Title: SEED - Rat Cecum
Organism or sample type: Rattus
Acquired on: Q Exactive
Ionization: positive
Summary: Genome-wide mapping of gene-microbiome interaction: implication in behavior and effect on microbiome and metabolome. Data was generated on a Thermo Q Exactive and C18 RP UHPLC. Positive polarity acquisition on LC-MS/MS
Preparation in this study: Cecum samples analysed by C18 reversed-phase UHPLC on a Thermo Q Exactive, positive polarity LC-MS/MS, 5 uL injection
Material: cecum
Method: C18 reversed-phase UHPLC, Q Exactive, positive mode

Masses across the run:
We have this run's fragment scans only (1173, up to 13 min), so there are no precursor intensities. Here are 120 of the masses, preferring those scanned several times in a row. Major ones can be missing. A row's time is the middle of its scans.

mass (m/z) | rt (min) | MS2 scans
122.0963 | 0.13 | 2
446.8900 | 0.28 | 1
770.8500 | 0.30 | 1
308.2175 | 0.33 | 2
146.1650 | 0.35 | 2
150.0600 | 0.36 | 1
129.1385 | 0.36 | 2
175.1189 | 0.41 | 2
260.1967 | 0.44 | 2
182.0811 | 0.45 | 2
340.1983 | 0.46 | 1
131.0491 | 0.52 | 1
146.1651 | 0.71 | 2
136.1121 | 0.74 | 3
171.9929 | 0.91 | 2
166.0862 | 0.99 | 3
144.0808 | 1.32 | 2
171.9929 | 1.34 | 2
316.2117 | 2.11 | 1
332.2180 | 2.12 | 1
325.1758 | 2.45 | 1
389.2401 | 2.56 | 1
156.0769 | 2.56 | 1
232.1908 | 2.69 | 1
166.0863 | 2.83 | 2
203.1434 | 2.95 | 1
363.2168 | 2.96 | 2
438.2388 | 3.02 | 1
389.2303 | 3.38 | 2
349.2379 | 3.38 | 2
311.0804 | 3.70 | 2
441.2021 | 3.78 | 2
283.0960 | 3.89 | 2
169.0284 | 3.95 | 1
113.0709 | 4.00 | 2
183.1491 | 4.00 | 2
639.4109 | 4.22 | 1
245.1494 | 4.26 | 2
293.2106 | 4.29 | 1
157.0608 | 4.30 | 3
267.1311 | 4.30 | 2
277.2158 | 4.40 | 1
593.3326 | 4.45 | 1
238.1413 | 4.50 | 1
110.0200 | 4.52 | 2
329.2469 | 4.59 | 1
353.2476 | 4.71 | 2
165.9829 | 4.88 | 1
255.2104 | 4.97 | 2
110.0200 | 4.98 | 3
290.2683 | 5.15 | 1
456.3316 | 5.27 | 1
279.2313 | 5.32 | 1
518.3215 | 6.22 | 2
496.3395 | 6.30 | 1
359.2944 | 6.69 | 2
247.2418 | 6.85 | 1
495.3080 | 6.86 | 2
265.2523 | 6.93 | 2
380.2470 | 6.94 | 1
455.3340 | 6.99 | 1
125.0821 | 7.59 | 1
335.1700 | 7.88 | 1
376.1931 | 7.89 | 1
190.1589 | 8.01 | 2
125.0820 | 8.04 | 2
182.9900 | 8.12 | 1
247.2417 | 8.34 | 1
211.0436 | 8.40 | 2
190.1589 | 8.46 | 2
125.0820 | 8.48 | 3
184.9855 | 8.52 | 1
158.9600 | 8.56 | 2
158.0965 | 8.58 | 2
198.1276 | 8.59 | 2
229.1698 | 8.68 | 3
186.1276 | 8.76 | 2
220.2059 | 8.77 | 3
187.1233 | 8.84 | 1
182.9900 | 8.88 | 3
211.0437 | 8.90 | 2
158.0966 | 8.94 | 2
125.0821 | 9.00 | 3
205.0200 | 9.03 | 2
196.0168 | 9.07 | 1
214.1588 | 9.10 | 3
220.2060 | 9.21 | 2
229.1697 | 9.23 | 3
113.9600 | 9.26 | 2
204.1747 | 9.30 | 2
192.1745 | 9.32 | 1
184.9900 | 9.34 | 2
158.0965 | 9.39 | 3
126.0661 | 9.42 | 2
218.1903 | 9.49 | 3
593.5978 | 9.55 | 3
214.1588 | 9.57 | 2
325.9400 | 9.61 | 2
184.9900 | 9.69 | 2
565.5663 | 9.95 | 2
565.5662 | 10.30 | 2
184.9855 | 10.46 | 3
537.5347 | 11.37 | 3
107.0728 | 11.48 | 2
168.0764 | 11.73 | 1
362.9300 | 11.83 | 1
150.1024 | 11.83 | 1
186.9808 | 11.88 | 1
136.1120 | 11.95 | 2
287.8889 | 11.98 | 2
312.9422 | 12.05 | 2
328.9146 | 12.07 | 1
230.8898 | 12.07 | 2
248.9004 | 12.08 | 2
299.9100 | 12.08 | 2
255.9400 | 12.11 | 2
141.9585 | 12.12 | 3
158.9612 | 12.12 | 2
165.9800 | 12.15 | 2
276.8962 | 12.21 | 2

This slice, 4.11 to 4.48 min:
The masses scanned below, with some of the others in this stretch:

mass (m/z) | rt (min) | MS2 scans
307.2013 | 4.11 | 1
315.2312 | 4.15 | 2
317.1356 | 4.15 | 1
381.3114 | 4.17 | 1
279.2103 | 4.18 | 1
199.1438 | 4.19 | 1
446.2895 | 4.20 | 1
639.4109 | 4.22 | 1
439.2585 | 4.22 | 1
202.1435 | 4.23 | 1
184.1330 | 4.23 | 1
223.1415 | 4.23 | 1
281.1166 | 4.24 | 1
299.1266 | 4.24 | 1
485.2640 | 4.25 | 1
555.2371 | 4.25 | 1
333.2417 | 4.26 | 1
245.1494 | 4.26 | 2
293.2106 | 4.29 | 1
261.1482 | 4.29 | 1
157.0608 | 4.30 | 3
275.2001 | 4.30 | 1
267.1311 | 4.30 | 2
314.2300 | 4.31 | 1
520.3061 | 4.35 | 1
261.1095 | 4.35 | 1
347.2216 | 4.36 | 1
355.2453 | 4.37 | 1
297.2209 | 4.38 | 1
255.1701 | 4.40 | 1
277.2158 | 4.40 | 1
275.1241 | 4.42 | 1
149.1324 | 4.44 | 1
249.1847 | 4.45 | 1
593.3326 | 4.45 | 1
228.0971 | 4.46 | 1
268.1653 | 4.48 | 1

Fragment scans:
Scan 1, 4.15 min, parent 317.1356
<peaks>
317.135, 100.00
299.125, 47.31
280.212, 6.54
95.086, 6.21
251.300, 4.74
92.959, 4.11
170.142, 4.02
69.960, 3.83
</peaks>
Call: Best ion formula, uncertain: C16H22NaO5+. Estimated probability 0.84.
Peak assignments: 317.135 precursor | 299.125 C16H20NaO4+ (loss of H2O) | 95.086 C7H11+

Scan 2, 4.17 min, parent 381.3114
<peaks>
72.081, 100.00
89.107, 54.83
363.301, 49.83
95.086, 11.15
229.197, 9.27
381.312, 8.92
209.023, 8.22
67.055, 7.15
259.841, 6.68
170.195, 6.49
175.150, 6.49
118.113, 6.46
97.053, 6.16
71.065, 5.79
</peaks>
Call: Ion C22H41N2O3+, likely [M+H]+ of C22H40N2O3; structure open. Estimated probability 0.77.
Possible structures for C22H40N2O3 [M+H]+ (probability): 11% CCCCCC(O)C=CC1CCC(=O)C1CCCCC(=O)NCCCCN (in silico) | 89% other
Peak assignments: 381.312 precursor | 363.301 C22H39N2O2+ (loss of H2O) | 95.086 C7H11+ | 89.107 C4H13N2+ | 72.081 C4H10N+ | 67.055 C5H7+

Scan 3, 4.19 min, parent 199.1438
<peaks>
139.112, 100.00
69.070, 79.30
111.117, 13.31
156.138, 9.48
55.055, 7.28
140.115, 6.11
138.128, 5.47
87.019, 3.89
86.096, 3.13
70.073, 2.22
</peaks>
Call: Composition C10H19N2O2+; not identified further. Estimated probability 1.00.
Peak assignments: 156.138 C9H18NO+ (loss of HNCO) | 139.112 C9H15O+ (loss of CH4N2O) | 138.128 C9H16N+ (loss of CH3NO2) | 111.117 C8H15+ (loss of C2H4N2O2) | 69.070 C5H9+ | 55.055 C4H7+

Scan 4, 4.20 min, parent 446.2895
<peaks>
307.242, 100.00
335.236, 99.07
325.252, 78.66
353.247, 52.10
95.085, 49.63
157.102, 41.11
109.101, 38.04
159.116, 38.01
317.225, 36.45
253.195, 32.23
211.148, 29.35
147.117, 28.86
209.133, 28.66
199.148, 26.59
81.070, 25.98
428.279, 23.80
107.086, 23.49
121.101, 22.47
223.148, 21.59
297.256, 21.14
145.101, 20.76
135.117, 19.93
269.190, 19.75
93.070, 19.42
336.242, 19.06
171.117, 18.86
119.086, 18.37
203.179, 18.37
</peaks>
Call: Composition C26H40NO5+; not identified further. Estimated probability 0.99.
Peak assignments: 428.279 C26H38NO4+ (loss of H2O) | 353.247 C24H33O2+ (loss of C2H7NO3) | 335.236 C24H31O+ | 325.252 C23H33O+ | 307.242 C23H31+ | 269.190 C19H25O+ | 253.195 C19H25+ | 223.148 C17H19+ | 211.148 C16H19+ | 209.133 C16H17+ | 203.179 C15H23+ | 199.148 C15H19+ | 171.117 C13H15+ | 159.116 C12H15+ | 157.102 C12H13+ | 147.117 C11H15+ | 145.101 C11H13+ | 135.117 C10H15+ | 121.101 C9H13+ | 119.086 C9H11+ | 109.101 C8H13+ | 107.086 C8H11+ | 95.085 C7H11+ | 93.070 C7H9+ | 81.070 C6H9+

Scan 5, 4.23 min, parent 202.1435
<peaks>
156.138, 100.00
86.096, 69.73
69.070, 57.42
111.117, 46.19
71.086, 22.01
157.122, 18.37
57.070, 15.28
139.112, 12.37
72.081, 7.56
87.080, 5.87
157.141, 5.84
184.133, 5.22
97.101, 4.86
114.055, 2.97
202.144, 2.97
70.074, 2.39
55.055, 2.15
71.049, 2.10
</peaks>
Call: Ion C10H20NO3+, likely [M+H]+ of C10H19NO3; structure open. Estimated probability 0.99.
Peak assignments: 202.144 precursor | 184.133 C10H18NO2+ (loss of H2O) | 157.122 C9H17O2+ (loss of CH3NO) | 156.138 C9H18NO+ (loss of CH2O2) | 139.112 C9H15O+ (loss of CH5NO2) | 111.117 C8H15+ (loss of C2H5NO3) | 97.101 C7H13+ | 87.080 C5H11O+ | 86.096 C5H12N+ | 72.081 C4H10N+ | 71.086 C5H11+ | 69.070 C5H9+ | 57.070 C4H9+

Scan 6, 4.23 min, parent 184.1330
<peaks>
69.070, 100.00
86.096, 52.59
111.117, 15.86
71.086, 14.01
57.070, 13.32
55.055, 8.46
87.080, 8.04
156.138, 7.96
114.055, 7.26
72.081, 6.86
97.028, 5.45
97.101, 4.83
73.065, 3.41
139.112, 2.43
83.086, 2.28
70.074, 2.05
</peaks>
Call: Elutes with scan 5, and together they fit one molecule, C10H19NO3, as [M+H]+ there and [M+H-H2O]+ here. So this ion is probably C10H18NO2+.
Peak assignments: 156.138 C9H18NO+ (loss of CO) | 114.055 C5H8NO2+ (loss of C5H10) | 111.117 C8H15+ (loss of C2H3NO2) | 97.101 C7H13+ (loss of C3H5NO2) | 97.028 C5H5O2+ (loss of C5H13N) | 87.080 C5H11O+ (loss of C5H7NO) | 86.096 C5H12N+ (loss of C5H6O2) | 72.081 C4H10N+ | 71.086 C5H11+ | 69.070 C5H9+ | 57.070 C4H9+ | 55.055 C4H7+

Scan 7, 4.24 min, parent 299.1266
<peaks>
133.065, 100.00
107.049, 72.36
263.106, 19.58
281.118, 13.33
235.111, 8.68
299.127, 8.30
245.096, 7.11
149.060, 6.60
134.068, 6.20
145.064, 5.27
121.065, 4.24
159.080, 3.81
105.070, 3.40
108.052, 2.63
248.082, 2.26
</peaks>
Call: [M+H]+ of Enterolactone (C18H18O4); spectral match. c1(O)cccc(CC2COC(=O)C2Cc2cccc(O)c2)c1 No standard was run, so an isomer is possible.
Peak assignments: 299.127 precursor | 281.118 C18H17O3+ (loss of H2O) | 263.106 C18H15O2+ (loss of 2 H2O) | 245.096 C18H13O+ (loss of 3 H2O) | 235.111 C17H15O+ (loss of CH2O2 + H2O) | 159.080 C11H11O+ | 149.060 C9H9O2+ | 145.064 C10H9O+ | 133.065 C9H9O+ | 121.065 C8H9O+ | 107.049 C7H7O+ from *Cc1cccc(O)c1 | 105.070 C8H9+

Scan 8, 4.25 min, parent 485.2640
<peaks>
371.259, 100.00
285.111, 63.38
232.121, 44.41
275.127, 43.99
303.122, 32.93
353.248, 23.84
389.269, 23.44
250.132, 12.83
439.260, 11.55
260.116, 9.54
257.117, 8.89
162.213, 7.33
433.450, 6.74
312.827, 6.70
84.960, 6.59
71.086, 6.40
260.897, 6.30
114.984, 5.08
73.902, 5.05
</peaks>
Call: Ion C27H37N2O6+; neutral C27H36N2O6, RDBE 11; structure open.
Peak assignments: 439.260 C26H35N2O4+ (loss of CH2O2) | 389.269 C24H37O4+ (loss of C3N2O2) | 371.259 C24H35O3+ | 353.248 C24H33O2+ | 303.122 C17H19O5+ | 285.111 C17H17O4+ | 275.127 C16H19O4+ | 257.117 C16H17O3+ | 232.121 C13H16N2O2+• | 71.086 C5H11+

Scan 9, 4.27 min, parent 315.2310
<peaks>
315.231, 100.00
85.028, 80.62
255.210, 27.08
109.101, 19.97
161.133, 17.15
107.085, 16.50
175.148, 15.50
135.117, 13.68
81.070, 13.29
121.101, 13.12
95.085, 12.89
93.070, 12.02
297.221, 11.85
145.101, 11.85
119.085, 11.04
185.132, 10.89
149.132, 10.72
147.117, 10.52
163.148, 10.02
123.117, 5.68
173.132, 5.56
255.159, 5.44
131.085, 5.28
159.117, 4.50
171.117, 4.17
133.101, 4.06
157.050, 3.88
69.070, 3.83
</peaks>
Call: Best ion formula, uncertain: C21H31O2+. Estimated probability 0.78.
Peak assignments: 315.231 precursor | 297.221 C21H29O+ (loss of H2O) | 255.210 C19H27+ (loss of C2H4O2) | 185.132 C14H17+ | 175.148 C13H19+ | 173.132 C13H17+ | 171.117 C13H15+ | 163.148 C12H19+ | 161.133 C12H17+ | 159.117 C12H15+ | 149.132 C11H17+ | 147.117 C11H15+ | 145.101 C11H13+ | 135.117 C10H15+ | 133.101 C10H13+ | 131.085 C10H11+ | 123.117 C9H15+ | 121.101 C9H13+ | 119.085 C9H11+ | 109.101 C8H13+ | 107.085 C8H11+ | 95.085 C7H11+ | 93.070 C7H9+ | 85.028 C4H5O2+ | 81.070 C6H9+ | 69.070 C5H9+

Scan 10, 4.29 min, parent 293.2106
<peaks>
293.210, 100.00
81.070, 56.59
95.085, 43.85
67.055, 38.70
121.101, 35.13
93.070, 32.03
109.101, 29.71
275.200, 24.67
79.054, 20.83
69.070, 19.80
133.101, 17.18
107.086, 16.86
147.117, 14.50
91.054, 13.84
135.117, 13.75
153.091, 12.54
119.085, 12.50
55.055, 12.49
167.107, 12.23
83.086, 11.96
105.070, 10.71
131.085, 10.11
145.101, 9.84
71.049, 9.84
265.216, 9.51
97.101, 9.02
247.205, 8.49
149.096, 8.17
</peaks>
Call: Composition C18H29O3+; not identified further. Estimated probability 1.00. Likely class: Fatty Acyls.
Peak assignments: 293.210 precursor | 275.200 C18H27O2+ (loss of H2O) | 265.216 C17H29O2+ (loss of CO) | 247.205 C17H27O+ (loss of CH2O2) | 167.107 C10H15O2+ | 153.091 C9H13O2+ | 149.096 C10H13O+ | 147.117 C11H15+ | 145.101 C11H13+ | 135.117 C10H15+ | 133.101 C10H13+ | 131.085 C10H11+ | 121.101 C9H13+ | 119.085 C9H11+ | 109.101 C8H13+ | 107.086 C8H11+ | 105.070 C8H9+ | 97.101 C7H13+ | 95.085 C7H11+ | 93.070 C7H9+ | 91.054 C7H7+ | 83.086 C6H11+ | 81.070 C6H9+ | 79.054 C6H7+ | 71.049 C4H7O+ | 69.070 C5H9+ | 67.055 C5H7+ | 55.055 C4H7+

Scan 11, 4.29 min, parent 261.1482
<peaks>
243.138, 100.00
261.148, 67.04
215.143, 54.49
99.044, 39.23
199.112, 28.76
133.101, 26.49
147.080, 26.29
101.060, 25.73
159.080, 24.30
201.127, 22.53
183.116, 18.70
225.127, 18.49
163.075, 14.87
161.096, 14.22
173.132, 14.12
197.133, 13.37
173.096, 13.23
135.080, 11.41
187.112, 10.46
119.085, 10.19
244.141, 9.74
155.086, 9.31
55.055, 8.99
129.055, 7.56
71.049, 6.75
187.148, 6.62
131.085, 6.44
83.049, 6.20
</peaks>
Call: Ion C16H21O3+, likely [M+H]+ of C16H20O3; structure open. Estimated probability 0.81.
Possible structures (probability): 7% CC(O)C=CC1C=CC(=O)C1=CCCCCCC(=O)O as [M+H-H2O]+ | 5% CC=CCC1C=CC(=O)C1=CCC1CCCC(=O)O1 as [M+H]+ | 88% other
Peak assignments: 261.148 precursor | 243.138 C16H19O2+ (loss of H2O) | 225.127 C16H17O+ (loss of 2 H2O) | 215.143 C15H19O+ (loss of CH2O2) | 201.127 C14H17O+ (loss of C2H4O2) | 199.112 C14H15O+ (loss of C2H6O2) | 197.133 C15H17+ (loss of CH2O2 + H2O) | 187.148 C14H19+ (loss of C2H2O3) | 187.112 C13H15O+ (loss of C3H6O2) | 183.116 C14H15+ (loss of C2H6O3) | 173.132 C13H17+ (loss of C3H4O3) | 173.096 C12H13O+ (loss of C4H8O2) | 163.075 C10H11O2+ (loss of C6H10O) | 161.096 C11H13O+ | 159.080 C11H11O+ | 155.086 C12H11+ | 147.080 C10H11O+ | 135.080 C9H11O+ | 133.101 C10H13+ | 131.085 C10H11+ | 129.055 C6H9O3+ | 119.085 C9H11+ | 101.060 C5H9O2+ | 99.044 C5H7O2+ | 83.049 C5H7O+ | 71.049 C4H7O+ | 55.055 C4H7+

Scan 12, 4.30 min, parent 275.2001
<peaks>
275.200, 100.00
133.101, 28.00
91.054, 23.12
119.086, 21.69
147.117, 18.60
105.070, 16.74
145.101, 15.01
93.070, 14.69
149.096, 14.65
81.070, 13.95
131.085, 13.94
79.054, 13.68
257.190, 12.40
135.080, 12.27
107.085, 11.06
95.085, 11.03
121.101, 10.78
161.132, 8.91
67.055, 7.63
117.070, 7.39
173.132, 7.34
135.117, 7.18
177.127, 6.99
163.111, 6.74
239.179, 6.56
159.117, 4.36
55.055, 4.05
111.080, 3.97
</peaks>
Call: Composition C18H27O2+; not identified further. Estimated probability 1.00. Likely class: Fatty Acyls.
Peak assignments: 275.200 precursor | 257.190 C18H25O+ (loss of H2O) | 239.179 C18H23+ (loss of 2 H2O) | 177.127 C12H17O+ (loss of C6H10O) | 173.132 C13H17+ | 163.111 C11H15O+ | 161.132 C12H17+ | 159.117 C12H15+ | 149.096 C10H13O+ | 147.117 C11H15+ | 145.101 C11H13+ | 135.117 C10H15+ | 135.080 C9H11O+ | 133.101 C10H13+ | 131.085 C10H11+ | 121.101 C9H13+ | 119.086 C9H11+ | 117.070 C9H9+ | 111.080 C7H11O+ | 107.085 C8H11+ | 105.070 C8H9+ | 95.085 C7H11+ | 93.070 C7H9+ | 91.054 C7H7+ | 81.070 C6H9+ | 79.054 C6H7+ | 67.055 C5H7+ | 55.055 C4H7+

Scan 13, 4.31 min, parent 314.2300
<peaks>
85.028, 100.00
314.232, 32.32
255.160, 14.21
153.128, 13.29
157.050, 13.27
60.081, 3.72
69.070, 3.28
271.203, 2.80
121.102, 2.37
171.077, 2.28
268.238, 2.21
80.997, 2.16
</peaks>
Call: Best ion formula, uncertain: C15H33NNaO4+. Another ion of the same compound would help confirm this. Estimated probability 0.52.
Peak assignments: 314.232 precursor | 153.128 C10H17O+ | 85.028 C4H5O2+

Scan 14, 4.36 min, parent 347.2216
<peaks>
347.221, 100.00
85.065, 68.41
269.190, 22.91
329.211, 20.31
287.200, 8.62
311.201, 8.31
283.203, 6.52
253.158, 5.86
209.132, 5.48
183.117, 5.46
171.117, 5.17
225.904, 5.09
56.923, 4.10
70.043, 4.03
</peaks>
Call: Ion C21H31O4+, likely [M+H]+ of C21H30O4; structure open. Estimated probability 0.94. Likely class: Steroids and steroid derivatives.
Possible structures for C21H30O4 [M+H]+ (probability): 11% CC(=O)C1CCC2C3=CC(=O)C4CC(O)CCC4(C)C3C(O)CC12C | 6% CC(=O)C1CCC2C3=CC(=O)C4CC(O)C(O)CC4(C)C3CCC12C | 5% CC(=O)C1CCC2C3C(=O)C=C4CC(O)CCC4(C)C3C(O)CC12C | 4% CC(=O)C1CCC2C3CC(O)C4=CC(=O)CC(O)C4(C)C3CCC12C | 74% other
Peak assignments: 347.221 precursor | 329.211 C21H29O3+ (loss of H2O) | 311.201 C21H27O2+ (loss of 2 H2O) | 287.200 C19H27O2+ (loss of C2H4O2) | 269.190 C19H25O+ (loss of C2H6O3) | 253.158 C18H21O+ | 183.117 C14H15+ | 171.117 C13H15+ | 85.065 C5H9O+

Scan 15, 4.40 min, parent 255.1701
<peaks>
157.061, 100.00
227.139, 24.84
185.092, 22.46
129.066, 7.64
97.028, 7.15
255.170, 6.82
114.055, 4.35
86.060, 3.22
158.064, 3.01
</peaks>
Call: Ion C13H23N2O3+, likely [M+H]+ of C13H22N2O3; structure open. Estimated probability 0.97.
Possible structures for C13H22N2O3 [M+H]+ (probability): 13% 1,5-diethyl-5-pentan-2-yl-1,3-diazinane-2,4,6-trione, CCCC(C)C1(CC)C(=O)NC(=O)N(CC)C1=O | 4% 5,5-diethyl-1-pentan-3-yl-1,3-diazinane-2,4,6-trione, CCC(CC)N1C(=O)NC(=O)C(CC)(CC)C1=O | 83% other
Peak assignments: 255.170 precursor | 227.139 C11H19N2O3+ (loss of C2H4) | 185.092 C8H13N2O3+ (loss of C5H10) | 157.061 C6H9N2O3+ (loss of C7H14) | 129.066 C5H9N2O2+ | 114.055 C5H8NO2+ | 97.028 C5H5O2+

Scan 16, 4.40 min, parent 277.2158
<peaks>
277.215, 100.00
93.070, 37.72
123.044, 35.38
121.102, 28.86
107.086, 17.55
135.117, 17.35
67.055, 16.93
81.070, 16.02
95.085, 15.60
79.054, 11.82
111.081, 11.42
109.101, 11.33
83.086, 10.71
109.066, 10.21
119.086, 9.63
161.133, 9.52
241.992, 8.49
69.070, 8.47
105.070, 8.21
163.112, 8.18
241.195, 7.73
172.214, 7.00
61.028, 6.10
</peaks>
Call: Composition C18H29O2+; not identified further. Estimated probability 1.00. Likely class: Fatty Acyls.
Peak assignments: 277.215 precursor | 241.195 C18H25+ (loss of 2 H2O) | 163.112 C11H15O+ | 161.133 C12H17+ | 135.117 C10H15+ | 123.044 C7H7O2+ | 121.102 C9H13+ | 119.086 C9H11+ | 111.081 C7H11O+ | 109.101 C8H13+ | 109.066 C7H9O+ | 107.086 C8H11+ | 105.070 C8H9+ | 95.085 C7H11+ | 93.070 C7H9+ | 83.086 C6H11+ | 81.070 C6H9+ | 79.054 C6H7+ | 69.070 C5H9+ | 67.055 C5H7+ | 61.028 C2H5O2+

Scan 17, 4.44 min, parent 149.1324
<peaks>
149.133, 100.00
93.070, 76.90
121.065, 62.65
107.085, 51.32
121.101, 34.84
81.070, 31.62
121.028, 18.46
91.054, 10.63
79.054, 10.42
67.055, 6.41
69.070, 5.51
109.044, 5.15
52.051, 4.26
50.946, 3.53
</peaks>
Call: Composition C11H17+; not identified further. Estimated probability 1.00.
Peak assignments: 149.133 precursor | 121.101 C9H13+ (loss of C2H4) | 107.085 C8H11+ (loss of C3H6) | 93.070 C7H9+ (loss of C4H8) | 91.054 C7H7+ (loss of C4H10) | 81.070 C6H9+ (loss of C5H8) | 79.054 C6H7+ (loss of C5H10) | 69.070 C5H9+ (loss of C6H8) | 67.055 C5H7+ (loss of C6H10)

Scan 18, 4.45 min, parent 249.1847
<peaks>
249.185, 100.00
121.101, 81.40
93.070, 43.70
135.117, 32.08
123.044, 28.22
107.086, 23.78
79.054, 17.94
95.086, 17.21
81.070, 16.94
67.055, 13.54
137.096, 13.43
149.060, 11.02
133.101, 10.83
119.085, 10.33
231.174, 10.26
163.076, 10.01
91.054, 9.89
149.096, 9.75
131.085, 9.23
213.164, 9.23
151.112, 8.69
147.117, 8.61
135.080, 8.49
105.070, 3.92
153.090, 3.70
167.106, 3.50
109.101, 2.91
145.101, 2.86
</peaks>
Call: Composition C16H25O2+; not identified further. Estimated probability 1.00.
Peak assignments: 249.185 precursor | 231.174 C16H23O+ (loss of H2O) | 213.164 C16H21+ (loss of 2 H2O) | 167.106 C10H15O2+ (loss of C6H10) | 163.076 C10H11O2+ (loss of C6H14) | 153.090 C9H13O2+ (loss of C7H12) | 151.112 C10H15O+ (loss of C6H10O) | 149.096 C10H13O+ | 149.060 C9H9O2+ | 147.117 C11H15+ | 137.096 C9H13O+ | 135.117 C10H15+ | 135.080 C9H11O+ | 133.101 C10H13+ | 131.085 C10H11+ | 123.044 C7H7O2+ | 121.101 C9H13+ | 119.085 C9H11+ | 107.086 C8H11+ | 105.070 C8H9+ | 95.086 C7H11+ | 93.070 C7H9+ | 91.054 C7H7+ | 81.070 C6H9+ | 79.054 C6H7+ | 67.055 C5H7+

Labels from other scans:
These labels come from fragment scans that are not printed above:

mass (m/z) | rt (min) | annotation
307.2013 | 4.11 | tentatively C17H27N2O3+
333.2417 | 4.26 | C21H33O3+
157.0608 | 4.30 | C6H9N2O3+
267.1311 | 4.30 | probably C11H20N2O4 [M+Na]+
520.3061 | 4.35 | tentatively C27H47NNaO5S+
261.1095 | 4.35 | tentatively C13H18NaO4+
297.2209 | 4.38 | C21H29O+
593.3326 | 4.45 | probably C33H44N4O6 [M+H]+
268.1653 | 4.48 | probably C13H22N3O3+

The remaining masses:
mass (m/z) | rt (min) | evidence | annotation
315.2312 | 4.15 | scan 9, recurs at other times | tentatively C21H31O2+ (perhaps background, or a peak's tail)
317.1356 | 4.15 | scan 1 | tentatively C16H22NaO5+
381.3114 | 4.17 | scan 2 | probably C22H40N2O3 [M+H]+
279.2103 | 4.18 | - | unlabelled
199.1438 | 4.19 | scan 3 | C10H19N2O2+
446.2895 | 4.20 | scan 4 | C26H40NO5+
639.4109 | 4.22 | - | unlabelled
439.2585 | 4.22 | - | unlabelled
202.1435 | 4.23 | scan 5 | probably C10H19NO3 [M+H]+
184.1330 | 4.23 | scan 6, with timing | probably [M+H-H2O]+ of the molecule that gives 202.1435 (C10H19NO3)
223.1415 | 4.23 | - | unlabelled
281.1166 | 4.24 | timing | probably [M+H-H2O]+ of the molecule that gives 299.1266 (putatively Enterolactone)
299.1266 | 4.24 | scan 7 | putatively Enterolactone, C18H18O4 [M+H]+
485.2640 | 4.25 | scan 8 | C27H37N2O6+
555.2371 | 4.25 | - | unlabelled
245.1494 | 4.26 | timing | probably [M+H]+ of the molecule that gives 267.1311 (C11H20N2O4)
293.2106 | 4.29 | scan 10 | C18H29O3+
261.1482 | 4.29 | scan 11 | probably C16H20O3 [M+H]+
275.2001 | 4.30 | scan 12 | C18H27O2+
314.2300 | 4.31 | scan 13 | tentatively C15H33NNaO4+
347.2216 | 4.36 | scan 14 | probably C21H30O4 [M+H]+
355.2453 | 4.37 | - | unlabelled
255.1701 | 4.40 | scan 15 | probably C13H22N2O3 [M+H]+
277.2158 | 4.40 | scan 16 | C18H29O2+
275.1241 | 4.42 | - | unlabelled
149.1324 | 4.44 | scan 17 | C11H17+
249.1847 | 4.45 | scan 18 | C16H25O2+
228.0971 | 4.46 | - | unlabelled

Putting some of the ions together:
- At 4.23 min, 2 masses probably come from one molecule, C10H19NO3: 202.1435 [M+H]+ and 184.1330 [M+H-H2O]+.
- At 4.24 min, 2 masses probably come from one molecule, putatively Enterolactone (C18H18O4): 299.1266 [M+H]+ and 281.1166 [M+H-H2O]+.
- At 4.30 min, 2 masses probably come from one molecule, C11H20N2O4: 267.1311 [M+Na]+ and 245.1494 [M+H]+.